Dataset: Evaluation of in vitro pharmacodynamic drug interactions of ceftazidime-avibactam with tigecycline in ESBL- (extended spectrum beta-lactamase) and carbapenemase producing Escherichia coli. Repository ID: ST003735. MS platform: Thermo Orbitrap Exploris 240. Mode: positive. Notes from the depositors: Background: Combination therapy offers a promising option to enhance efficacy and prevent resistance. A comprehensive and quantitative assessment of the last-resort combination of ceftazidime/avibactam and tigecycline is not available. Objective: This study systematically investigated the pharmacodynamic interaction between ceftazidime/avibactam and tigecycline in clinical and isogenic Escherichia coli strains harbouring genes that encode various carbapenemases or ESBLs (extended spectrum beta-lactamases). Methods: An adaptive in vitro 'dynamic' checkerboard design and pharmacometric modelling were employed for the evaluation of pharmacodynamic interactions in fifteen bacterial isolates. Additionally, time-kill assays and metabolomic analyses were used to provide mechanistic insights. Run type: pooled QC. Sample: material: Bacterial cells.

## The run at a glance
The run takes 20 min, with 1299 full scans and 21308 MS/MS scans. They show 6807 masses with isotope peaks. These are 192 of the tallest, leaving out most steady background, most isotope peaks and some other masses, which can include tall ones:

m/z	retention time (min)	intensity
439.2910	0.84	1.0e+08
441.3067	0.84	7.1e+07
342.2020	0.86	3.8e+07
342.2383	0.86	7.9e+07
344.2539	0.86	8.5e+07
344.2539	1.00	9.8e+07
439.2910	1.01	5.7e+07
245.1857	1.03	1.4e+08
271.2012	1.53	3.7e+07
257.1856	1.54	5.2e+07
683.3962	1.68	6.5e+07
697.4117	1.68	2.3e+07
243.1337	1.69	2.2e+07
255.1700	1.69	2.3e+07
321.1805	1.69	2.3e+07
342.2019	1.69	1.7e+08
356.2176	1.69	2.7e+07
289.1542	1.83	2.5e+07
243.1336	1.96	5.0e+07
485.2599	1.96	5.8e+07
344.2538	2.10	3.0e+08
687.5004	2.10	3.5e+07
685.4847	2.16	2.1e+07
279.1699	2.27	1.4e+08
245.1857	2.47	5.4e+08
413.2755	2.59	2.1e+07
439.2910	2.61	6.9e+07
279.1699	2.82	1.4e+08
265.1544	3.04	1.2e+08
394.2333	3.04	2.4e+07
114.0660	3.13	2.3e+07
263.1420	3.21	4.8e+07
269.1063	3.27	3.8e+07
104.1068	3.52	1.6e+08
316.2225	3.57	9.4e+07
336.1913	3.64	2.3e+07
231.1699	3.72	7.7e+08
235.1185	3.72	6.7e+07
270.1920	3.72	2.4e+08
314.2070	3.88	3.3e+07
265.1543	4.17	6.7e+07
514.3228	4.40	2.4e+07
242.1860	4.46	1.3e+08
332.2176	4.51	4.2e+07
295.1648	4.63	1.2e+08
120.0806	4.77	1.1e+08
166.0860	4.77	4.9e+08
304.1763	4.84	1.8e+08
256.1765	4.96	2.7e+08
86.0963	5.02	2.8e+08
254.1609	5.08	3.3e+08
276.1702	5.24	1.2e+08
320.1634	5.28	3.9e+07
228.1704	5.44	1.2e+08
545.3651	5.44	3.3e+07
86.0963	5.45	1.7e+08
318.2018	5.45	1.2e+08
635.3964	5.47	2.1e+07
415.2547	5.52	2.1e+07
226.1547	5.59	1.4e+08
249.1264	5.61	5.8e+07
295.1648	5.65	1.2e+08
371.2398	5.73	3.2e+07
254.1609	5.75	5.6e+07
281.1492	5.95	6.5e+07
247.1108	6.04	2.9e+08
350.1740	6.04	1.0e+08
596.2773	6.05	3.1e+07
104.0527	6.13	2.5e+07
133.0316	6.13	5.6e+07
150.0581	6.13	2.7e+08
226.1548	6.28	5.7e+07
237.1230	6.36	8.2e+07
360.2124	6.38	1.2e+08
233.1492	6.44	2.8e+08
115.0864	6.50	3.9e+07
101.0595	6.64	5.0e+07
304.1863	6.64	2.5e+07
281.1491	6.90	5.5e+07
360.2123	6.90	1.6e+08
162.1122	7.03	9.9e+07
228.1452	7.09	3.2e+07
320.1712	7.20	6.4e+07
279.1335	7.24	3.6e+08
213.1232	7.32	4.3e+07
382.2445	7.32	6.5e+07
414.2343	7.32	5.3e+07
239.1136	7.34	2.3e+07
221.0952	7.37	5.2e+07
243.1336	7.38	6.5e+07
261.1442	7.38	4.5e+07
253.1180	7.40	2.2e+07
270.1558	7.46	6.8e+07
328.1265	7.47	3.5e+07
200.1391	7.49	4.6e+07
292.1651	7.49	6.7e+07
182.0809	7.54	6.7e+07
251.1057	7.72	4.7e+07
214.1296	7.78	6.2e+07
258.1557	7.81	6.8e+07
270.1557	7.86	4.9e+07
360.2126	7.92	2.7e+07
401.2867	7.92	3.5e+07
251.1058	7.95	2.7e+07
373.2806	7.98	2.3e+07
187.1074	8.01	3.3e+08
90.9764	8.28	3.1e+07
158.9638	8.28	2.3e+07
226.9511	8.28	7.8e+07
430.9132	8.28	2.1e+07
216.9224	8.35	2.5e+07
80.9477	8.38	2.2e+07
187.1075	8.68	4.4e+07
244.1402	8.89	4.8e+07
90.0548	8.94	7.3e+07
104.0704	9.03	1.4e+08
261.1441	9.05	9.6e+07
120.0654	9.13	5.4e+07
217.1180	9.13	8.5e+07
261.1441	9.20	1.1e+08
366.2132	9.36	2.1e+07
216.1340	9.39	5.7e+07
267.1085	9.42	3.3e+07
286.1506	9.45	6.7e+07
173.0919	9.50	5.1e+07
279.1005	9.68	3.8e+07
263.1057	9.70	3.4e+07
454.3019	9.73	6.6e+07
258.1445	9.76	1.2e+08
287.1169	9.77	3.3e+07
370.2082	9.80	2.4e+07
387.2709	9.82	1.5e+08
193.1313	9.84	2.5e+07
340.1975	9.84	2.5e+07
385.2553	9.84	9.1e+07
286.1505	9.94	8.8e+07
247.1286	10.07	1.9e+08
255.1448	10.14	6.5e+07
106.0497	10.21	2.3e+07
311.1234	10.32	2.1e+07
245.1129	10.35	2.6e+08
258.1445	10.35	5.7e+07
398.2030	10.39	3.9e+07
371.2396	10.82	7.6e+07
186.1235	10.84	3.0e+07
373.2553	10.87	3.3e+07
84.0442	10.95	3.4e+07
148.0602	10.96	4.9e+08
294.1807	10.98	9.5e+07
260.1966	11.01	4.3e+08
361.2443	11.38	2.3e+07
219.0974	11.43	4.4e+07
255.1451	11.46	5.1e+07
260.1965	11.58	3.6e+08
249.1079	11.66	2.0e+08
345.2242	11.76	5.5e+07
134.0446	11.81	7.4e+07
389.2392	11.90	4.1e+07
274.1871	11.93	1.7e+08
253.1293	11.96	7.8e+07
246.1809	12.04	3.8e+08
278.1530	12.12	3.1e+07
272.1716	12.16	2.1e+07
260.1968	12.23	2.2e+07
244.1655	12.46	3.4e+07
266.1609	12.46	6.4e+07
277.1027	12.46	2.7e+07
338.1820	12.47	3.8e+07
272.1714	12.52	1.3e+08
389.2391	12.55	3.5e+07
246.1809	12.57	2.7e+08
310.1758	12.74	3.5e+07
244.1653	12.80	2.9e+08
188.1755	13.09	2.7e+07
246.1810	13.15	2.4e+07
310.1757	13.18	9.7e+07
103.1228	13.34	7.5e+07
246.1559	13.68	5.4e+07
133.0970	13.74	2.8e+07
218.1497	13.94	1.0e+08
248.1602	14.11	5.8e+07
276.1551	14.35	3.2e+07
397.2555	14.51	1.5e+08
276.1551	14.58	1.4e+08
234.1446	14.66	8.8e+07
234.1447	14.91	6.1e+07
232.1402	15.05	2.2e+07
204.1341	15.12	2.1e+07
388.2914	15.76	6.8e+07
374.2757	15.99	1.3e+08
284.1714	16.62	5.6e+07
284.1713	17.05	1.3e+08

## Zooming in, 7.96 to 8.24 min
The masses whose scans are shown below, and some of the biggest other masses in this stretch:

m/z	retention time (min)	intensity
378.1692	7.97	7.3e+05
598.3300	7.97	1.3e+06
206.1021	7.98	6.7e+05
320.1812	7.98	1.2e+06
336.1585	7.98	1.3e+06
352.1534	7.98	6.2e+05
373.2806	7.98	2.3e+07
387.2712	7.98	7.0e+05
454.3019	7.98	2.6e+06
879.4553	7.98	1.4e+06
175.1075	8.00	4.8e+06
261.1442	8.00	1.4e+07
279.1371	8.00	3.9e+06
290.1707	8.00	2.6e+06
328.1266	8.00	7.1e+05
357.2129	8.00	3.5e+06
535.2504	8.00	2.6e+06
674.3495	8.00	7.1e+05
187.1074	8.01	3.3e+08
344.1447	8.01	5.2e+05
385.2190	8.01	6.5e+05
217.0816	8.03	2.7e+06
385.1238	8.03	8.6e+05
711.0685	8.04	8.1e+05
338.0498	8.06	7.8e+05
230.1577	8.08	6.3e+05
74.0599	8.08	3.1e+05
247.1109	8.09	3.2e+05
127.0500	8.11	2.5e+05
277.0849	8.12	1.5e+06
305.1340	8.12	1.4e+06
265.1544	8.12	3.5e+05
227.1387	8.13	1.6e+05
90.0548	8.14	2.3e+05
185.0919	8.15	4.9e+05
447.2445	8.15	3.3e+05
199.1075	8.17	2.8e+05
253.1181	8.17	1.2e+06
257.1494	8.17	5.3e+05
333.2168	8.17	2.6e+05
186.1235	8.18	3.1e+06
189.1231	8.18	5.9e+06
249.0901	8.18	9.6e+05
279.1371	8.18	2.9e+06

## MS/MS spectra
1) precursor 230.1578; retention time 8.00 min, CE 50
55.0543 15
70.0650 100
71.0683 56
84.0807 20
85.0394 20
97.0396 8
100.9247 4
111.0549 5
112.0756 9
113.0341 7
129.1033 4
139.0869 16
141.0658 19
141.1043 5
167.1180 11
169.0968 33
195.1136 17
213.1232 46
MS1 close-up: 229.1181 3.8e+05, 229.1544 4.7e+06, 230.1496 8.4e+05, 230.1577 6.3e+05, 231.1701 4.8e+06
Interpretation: [M+H]+ of C11H20N2O3; a weak lead is Pro-ile, CCC(C)C(NC(=O)C1CCCN1)C(=O)O or something close to it. The selected precursor is its M+1 isotope peak. The spectrum may be mixed.

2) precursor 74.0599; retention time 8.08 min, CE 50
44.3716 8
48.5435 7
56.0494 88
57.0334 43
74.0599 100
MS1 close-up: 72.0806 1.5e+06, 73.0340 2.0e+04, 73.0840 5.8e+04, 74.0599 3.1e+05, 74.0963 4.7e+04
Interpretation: Ion C3H8NO+, likely [M+H]+ of C3H7NO; structure open.
Chance of each structure for C3H7NO [M+H]+:
Aminoacetone, CC(=O)CN (39%)
Propanamide, CCC(N)=O (9%)
2-aminoprop-2-en-1-ol, C=C(N)CO (3%)
none of these (49%)
Assigned peaks:
74.0599: C3H8NO+ precursor
57.0334: C3H5O+
56.0494: C3H6N+

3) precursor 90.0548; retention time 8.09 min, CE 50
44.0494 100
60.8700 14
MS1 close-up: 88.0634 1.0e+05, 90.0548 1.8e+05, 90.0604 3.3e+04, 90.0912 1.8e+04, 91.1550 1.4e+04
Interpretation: Composition C3H8NO2+; not identified further. A better scan would help confirm this.
Chance of each structure for C3H7NO2 [M+H]+:
Alanine, CC(N)C(=O)O (9%)
beta-Alanine, NCCC(=O)O (3%)
Sarcosine, CNCC(=O)O (3%)
none of these (85%)
Assigned peaks:
44.0494: C2H6N+

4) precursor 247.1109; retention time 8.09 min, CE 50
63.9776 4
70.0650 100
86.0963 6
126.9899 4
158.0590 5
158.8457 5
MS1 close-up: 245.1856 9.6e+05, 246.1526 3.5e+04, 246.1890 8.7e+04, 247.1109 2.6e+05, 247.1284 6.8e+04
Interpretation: Likely Methionylproline, CSCCC(N)C(=O)N1CCCC1C(=O)O or a close isomer (C10H18N2O3S, [M+H]+). Likely class: Carboxylic acids and derivatives.
Assigned peaks:
86.0963: C5H12N+
70.0650: C4H8N+

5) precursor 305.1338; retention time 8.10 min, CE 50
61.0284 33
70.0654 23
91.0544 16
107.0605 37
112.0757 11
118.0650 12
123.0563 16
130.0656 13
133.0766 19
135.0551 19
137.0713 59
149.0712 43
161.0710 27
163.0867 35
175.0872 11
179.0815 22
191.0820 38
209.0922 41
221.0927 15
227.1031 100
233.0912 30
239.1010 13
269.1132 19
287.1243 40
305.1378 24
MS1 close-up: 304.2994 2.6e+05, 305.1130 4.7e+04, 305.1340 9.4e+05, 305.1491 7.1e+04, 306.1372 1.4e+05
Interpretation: Likely Deoxyfructosazine, OCC(O)C(O)Cc1cnc(C(O)C(O)C(O)CO)cn1 or a close isomer (C12H20N2O7, [M+H]+). Likely class: Diazines.
Chance of each structure for C12H20N2O7 [M+H]+:
Deoxyfructosazine, OCC(O)C(O)Cc1cnc(C(O)C(O)C(O)CO)cn1 (30%)
OCC(O)C(O)Cc1cncc(C(O)C(O)C(O)CO)n1 (11%)
none of these (59%)
Assigned peaks:
287.1243: C12H19N2O6+
269.1132: C12H17N2O5+
233.0912: C12H13N2O3+
227.1031: C10H15N2O4+
221.0927: C11H13N2O3+
209.0922: C10H13N2O3+
191.0820: C10H11N2O2+
179.0815: C9H11N2O2+
175.0872: C10H11N2O+
163.0867: C9H11N2O+
161.0710: C9H9N2O+
149.0712: C8H9N2O+
137.0713: C7H9N2O+
135.0551: C7H7N2O+
133.0766: C8H9N2+
130.0656: C9H8N+
118.0650: C8H8N+
112.0757: C6H10NO+
107.0605: C6H7N2+
91.0544: C7H7+
70.0654: C4H8N+
61.0284: C2H5O2+

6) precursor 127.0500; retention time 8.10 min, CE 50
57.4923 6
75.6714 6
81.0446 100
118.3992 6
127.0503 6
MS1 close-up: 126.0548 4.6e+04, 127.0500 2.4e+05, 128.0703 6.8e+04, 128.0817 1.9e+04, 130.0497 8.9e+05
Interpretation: Ion C5H7N2O2+, likely [M+H]+ of C5H6N2O2; structure open. A better scan would help confirm this.
Chance of each structure for C5H6N2O2 [M+H]+:
4-imidazoleacetic acid, O=C(O)Cc1cnc[nH]1 (33%)
1-Imidazoleacetic acid, O=C(O)Cn1ccnc1 (11%)
none of these (56%)
Assigned peaks:
127.0503: C5H7N2O2+ precursor
81.0446: C4H5N2+

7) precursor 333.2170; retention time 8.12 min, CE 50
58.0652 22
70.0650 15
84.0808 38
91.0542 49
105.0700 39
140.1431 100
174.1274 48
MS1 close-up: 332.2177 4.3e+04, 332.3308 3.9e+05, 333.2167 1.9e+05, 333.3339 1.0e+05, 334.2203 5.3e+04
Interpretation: Ion C19H29N2O3+, likely [M+H]+ of C19H28N2O3; structure open. Likely class: Carboxylic acids and derivatives.
Chance of each structure for C19H28N2O3 [M+H]+:
CCCCCN1CCCC1C(=O)NC(Cc1ccccc1)C(=O)O (10%)
none of these (90%)
Assigned peaks:
174.1274: C12H16N+
140.1431: C9H18N+
105.0700: C8H9+
91.0542: C7H7+
84.0808: C5H10N+
70.0650: C4H8N+
58.0652: C3H8N+

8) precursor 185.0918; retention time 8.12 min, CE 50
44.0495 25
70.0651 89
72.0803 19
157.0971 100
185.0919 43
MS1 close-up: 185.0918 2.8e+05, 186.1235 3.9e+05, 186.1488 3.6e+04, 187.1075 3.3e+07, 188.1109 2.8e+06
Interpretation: Ion C8H13N2O3+, likely [M+H]+ of C8H12N2O3; structure open.
Assigned peaks:
185.0919: C8H13N2O3+ precursor
157.0971: C7H13N2O2+
72.0803: C4H10N+
70.0651: C4H8N+
44.0495: C2H6N+

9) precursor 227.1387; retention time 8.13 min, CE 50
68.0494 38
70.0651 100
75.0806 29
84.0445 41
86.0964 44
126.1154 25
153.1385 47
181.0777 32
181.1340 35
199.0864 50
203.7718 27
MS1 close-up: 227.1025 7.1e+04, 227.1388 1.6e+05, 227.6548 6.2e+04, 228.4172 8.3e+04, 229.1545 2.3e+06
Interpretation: Ion C11H19N2O3+, likely [M+H]+ of C11H18N2O3; structure open. Likely class: Carboxylic acids and derivatives.
Chance of each structure for C11H18N2O3 [M+H]+:
CCC(C)C(NC(=O)C1CC=CN1)C(=O)O (in silico) (7%)
CC(C)CC1NC(=O)C2C(O)CCN2C1=O (5%)
cyclo(L-Leu-L-4-Hyp), CC(C)CC1NC(=O)C2CC(O)CN2C1=O (3%)
none of these (85%)
Assigned peaks:
181.1340: C10H17N2O+
153.1385: C9H17N2+
86.0964: C5H12N+
84.0445: C4H6NO+
75.0806: C4H11O+
70.0651: C4H8N+
68.0494: C4H6N+

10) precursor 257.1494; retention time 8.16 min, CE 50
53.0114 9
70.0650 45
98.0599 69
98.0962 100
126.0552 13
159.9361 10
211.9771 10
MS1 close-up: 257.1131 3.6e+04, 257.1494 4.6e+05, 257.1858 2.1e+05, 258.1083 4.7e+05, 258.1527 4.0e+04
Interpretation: Ion C12H21N2O4+, likely [M+H]+ of C12H20N2O4; structure open. Likely class: Carboxylic acids and derivatives.
Chance of each structure for C12H20N2O4 [M+H]+:
CCC(C)C(NC(=O)CN1CCCC1=O)C(=O)O (10%)
CC(C)CC(NC(=O)C1CCCN1C=O)C(=O)O (in silico) (6%)
CCC(C)C(NC(=O)C1CCCN1C=O)C(=O)O (in silico) (5%)
CC(C)CC(NC(=O)CN1CCCC1=O)C(=O)O (3%)
none of these (76%)
Assigned peaks:
126.0552: C6H8NO2+
98.0962: C6H12N+
98.0599: C5H8NO+
70.0650: C4H8N+

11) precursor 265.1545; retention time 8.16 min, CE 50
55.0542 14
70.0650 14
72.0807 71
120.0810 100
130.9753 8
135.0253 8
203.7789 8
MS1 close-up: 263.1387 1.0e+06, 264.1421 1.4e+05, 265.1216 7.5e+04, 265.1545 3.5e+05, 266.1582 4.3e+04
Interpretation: Likely Valylphenylalanine, CC(C)C(N)C(=O)NC(Cc1ccccc1)C(=O)O or a close isomer (C14H20N2O3, [M+H]+). Likely class: Carboxylic acids and derivatives.
Chance of each structure for C14H20N2O3 [M+H]+:
Valylphenylalanine, CC(C)C(N)C(=O)NC(Cc1ccccc1)C(=O)O (37%)
none of these (63%)
Assigned peaks:
120.0810: C8H10N+
72.0807: C4H10N+
70.0650: C4H8N+
55.0542: C4H7+

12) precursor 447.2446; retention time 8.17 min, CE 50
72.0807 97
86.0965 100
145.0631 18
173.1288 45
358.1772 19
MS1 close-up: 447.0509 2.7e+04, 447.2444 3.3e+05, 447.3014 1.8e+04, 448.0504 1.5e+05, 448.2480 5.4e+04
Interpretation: Ion C19H35N4O8+, likely [M+H]+ of C19H34N4O8; structure open. A better scan would help confirm this.
Chance of each structure for C19H34N4O8 [M+H]+:
CCC(C)C(N)C(=O)NC(C(=O)NC(C(=O)NC(CC(=O)O)C(=O)O)C(C)C)C(C)O (in silico) (12%)
none of these (88%)
Assigned peaks:
173.1288: C8H17N2O2+
145.0631: C8H7N3+•
86.0965: C5H12N+
72.0807: C4H10N+

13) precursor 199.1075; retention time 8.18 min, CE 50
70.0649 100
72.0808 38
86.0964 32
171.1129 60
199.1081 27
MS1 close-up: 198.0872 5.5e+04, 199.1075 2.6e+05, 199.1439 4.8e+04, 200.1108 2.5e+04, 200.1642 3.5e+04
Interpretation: Ion C9H15N2O3+, likely [M+H]+ of C9H14N2O3; structure open. Likely class: Carboxylic acids and derivatives.
Assigned peaks:
199.1081: C9H15N2O3+ precursor
171.1129: C8H15N2O2+
86.0964: C5H12N+
72.0808: C4H10N+
70.0649: C4H8N+

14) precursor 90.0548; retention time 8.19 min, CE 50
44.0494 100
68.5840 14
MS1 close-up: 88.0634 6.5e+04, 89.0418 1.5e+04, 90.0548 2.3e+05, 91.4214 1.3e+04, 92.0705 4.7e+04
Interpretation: [M+H]+ of C3H7NO2; best candidate, uncertain: Alanine, CC(N)C(=O)O. Likely class: Carboxylic acids and derivatives. A better scan would help confirm this.
Chance of each structure for C3H7NO2 [M+H]+:
Alanine, CC(N)C(=O)O (53%)
Sarcosine, CNCC(=O)O (13%)
none of these (34%)
Assigned peaks:
44.0494: C2H6N+

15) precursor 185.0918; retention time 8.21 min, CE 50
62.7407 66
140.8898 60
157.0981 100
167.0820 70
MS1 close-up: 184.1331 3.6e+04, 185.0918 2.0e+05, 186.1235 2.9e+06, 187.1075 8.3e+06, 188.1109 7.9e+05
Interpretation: Composition C8H13N2O3+; not identified further.

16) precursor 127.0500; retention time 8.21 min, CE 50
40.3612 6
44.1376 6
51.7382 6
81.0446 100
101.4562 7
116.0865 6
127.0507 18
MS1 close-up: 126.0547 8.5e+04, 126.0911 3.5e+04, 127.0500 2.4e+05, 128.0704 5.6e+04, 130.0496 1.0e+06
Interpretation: Ion C5H7N2O2+, likely [M+H]+ of C5H6N2O2; structure open. A better scan would help confirm this.
Assigned peaks:
127.0507: C5H7N2O2+ precursor
81.0446: C4H5N2+

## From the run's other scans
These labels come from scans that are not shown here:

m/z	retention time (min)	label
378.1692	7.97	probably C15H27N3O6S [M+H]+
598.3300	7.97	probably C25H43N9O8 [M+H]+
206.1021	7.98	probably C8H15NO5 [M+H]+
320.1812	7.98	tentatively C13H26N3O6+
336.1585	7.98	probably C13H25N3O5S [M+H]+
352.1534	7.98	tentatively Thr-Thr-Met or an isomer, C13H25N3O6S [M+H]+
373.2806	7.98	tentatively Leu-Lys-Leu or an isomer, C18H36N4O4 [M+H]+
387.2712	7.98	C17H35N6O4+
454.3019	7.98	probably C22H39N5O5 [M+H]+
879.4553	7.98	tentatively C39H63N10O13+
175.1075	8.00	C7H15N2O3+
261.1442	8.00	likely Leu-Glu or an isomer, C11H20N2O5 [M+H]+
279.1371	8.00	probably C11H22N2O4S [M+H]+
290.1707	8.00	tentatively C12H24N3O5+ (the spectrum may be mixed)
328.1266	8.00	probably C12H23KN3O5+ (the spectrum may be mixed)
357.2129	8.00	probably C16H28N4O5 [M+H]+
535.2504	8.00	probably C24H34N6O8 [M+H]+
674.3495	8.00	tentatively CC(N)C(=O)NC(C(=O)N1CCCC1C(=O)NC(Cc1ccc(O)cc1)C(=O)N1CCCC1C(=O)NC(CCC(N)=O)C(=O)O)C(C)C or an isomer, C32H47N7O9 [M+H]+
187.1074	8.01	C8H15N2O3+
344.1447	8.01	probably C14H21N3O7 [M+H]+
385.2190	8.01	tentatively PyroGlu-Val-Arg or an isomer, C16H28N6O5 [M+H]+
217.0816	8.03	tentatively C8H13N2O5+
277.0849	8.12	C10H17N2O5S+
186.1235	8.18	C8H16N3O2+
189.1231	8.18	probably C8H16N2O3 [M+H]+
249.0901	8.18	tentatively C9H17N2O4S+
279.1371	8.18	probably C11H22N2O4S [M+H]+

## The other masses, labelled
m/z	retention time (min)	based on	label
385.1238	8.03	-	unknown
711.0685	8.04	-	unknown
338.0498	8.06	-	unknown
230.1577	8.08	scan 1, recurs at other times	perhaps an isotope peak of C11H21N2O3+ (perhaps background, or a peak's tail)
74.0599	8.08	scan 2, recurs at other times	probably C3H7NO [M+H]+ (perhaps background, or a peak's tail)
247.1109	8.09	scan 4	likely Methionylproline or an isomer, C10H18N2O3S [M+H]+
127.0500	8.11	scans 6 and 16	probably C5H6N2O2 [M+H]+
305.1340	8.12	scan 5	likely Deoxyfructosazine or an isomer, C12H20N2O7 [M+H]+
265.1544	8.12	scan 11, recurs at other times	likely Valylphenylalanine or an isomer, C14H20N2O3 [M+H]+ (perhaps background, or a peak's tail)
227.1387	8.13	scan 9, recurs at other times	probably C11H18N2O3 [M+H]+ (perhaps background, or a peak's tail)
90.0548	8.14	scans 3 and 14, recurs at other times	tentatively Alanine, C3H7NO2 [M+H]+ (perhaps background, or a peak's tail)
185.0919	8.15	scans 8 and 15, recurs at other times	probably C8H12N2O3 [M+H]+ (perhaps background, or a peak's tail)
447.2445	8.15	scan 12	probably C19H34N4O8 [M+H]+
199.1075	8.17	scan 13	probably C9H14N2O3 [M+H]+
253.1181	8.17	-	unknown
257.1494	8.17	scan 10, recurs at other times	probably C12H20N2O4 [M+H]+ (perhaps background, or a peak's tail)
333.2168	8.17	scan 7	probably C19H28N2O3 [M+H]+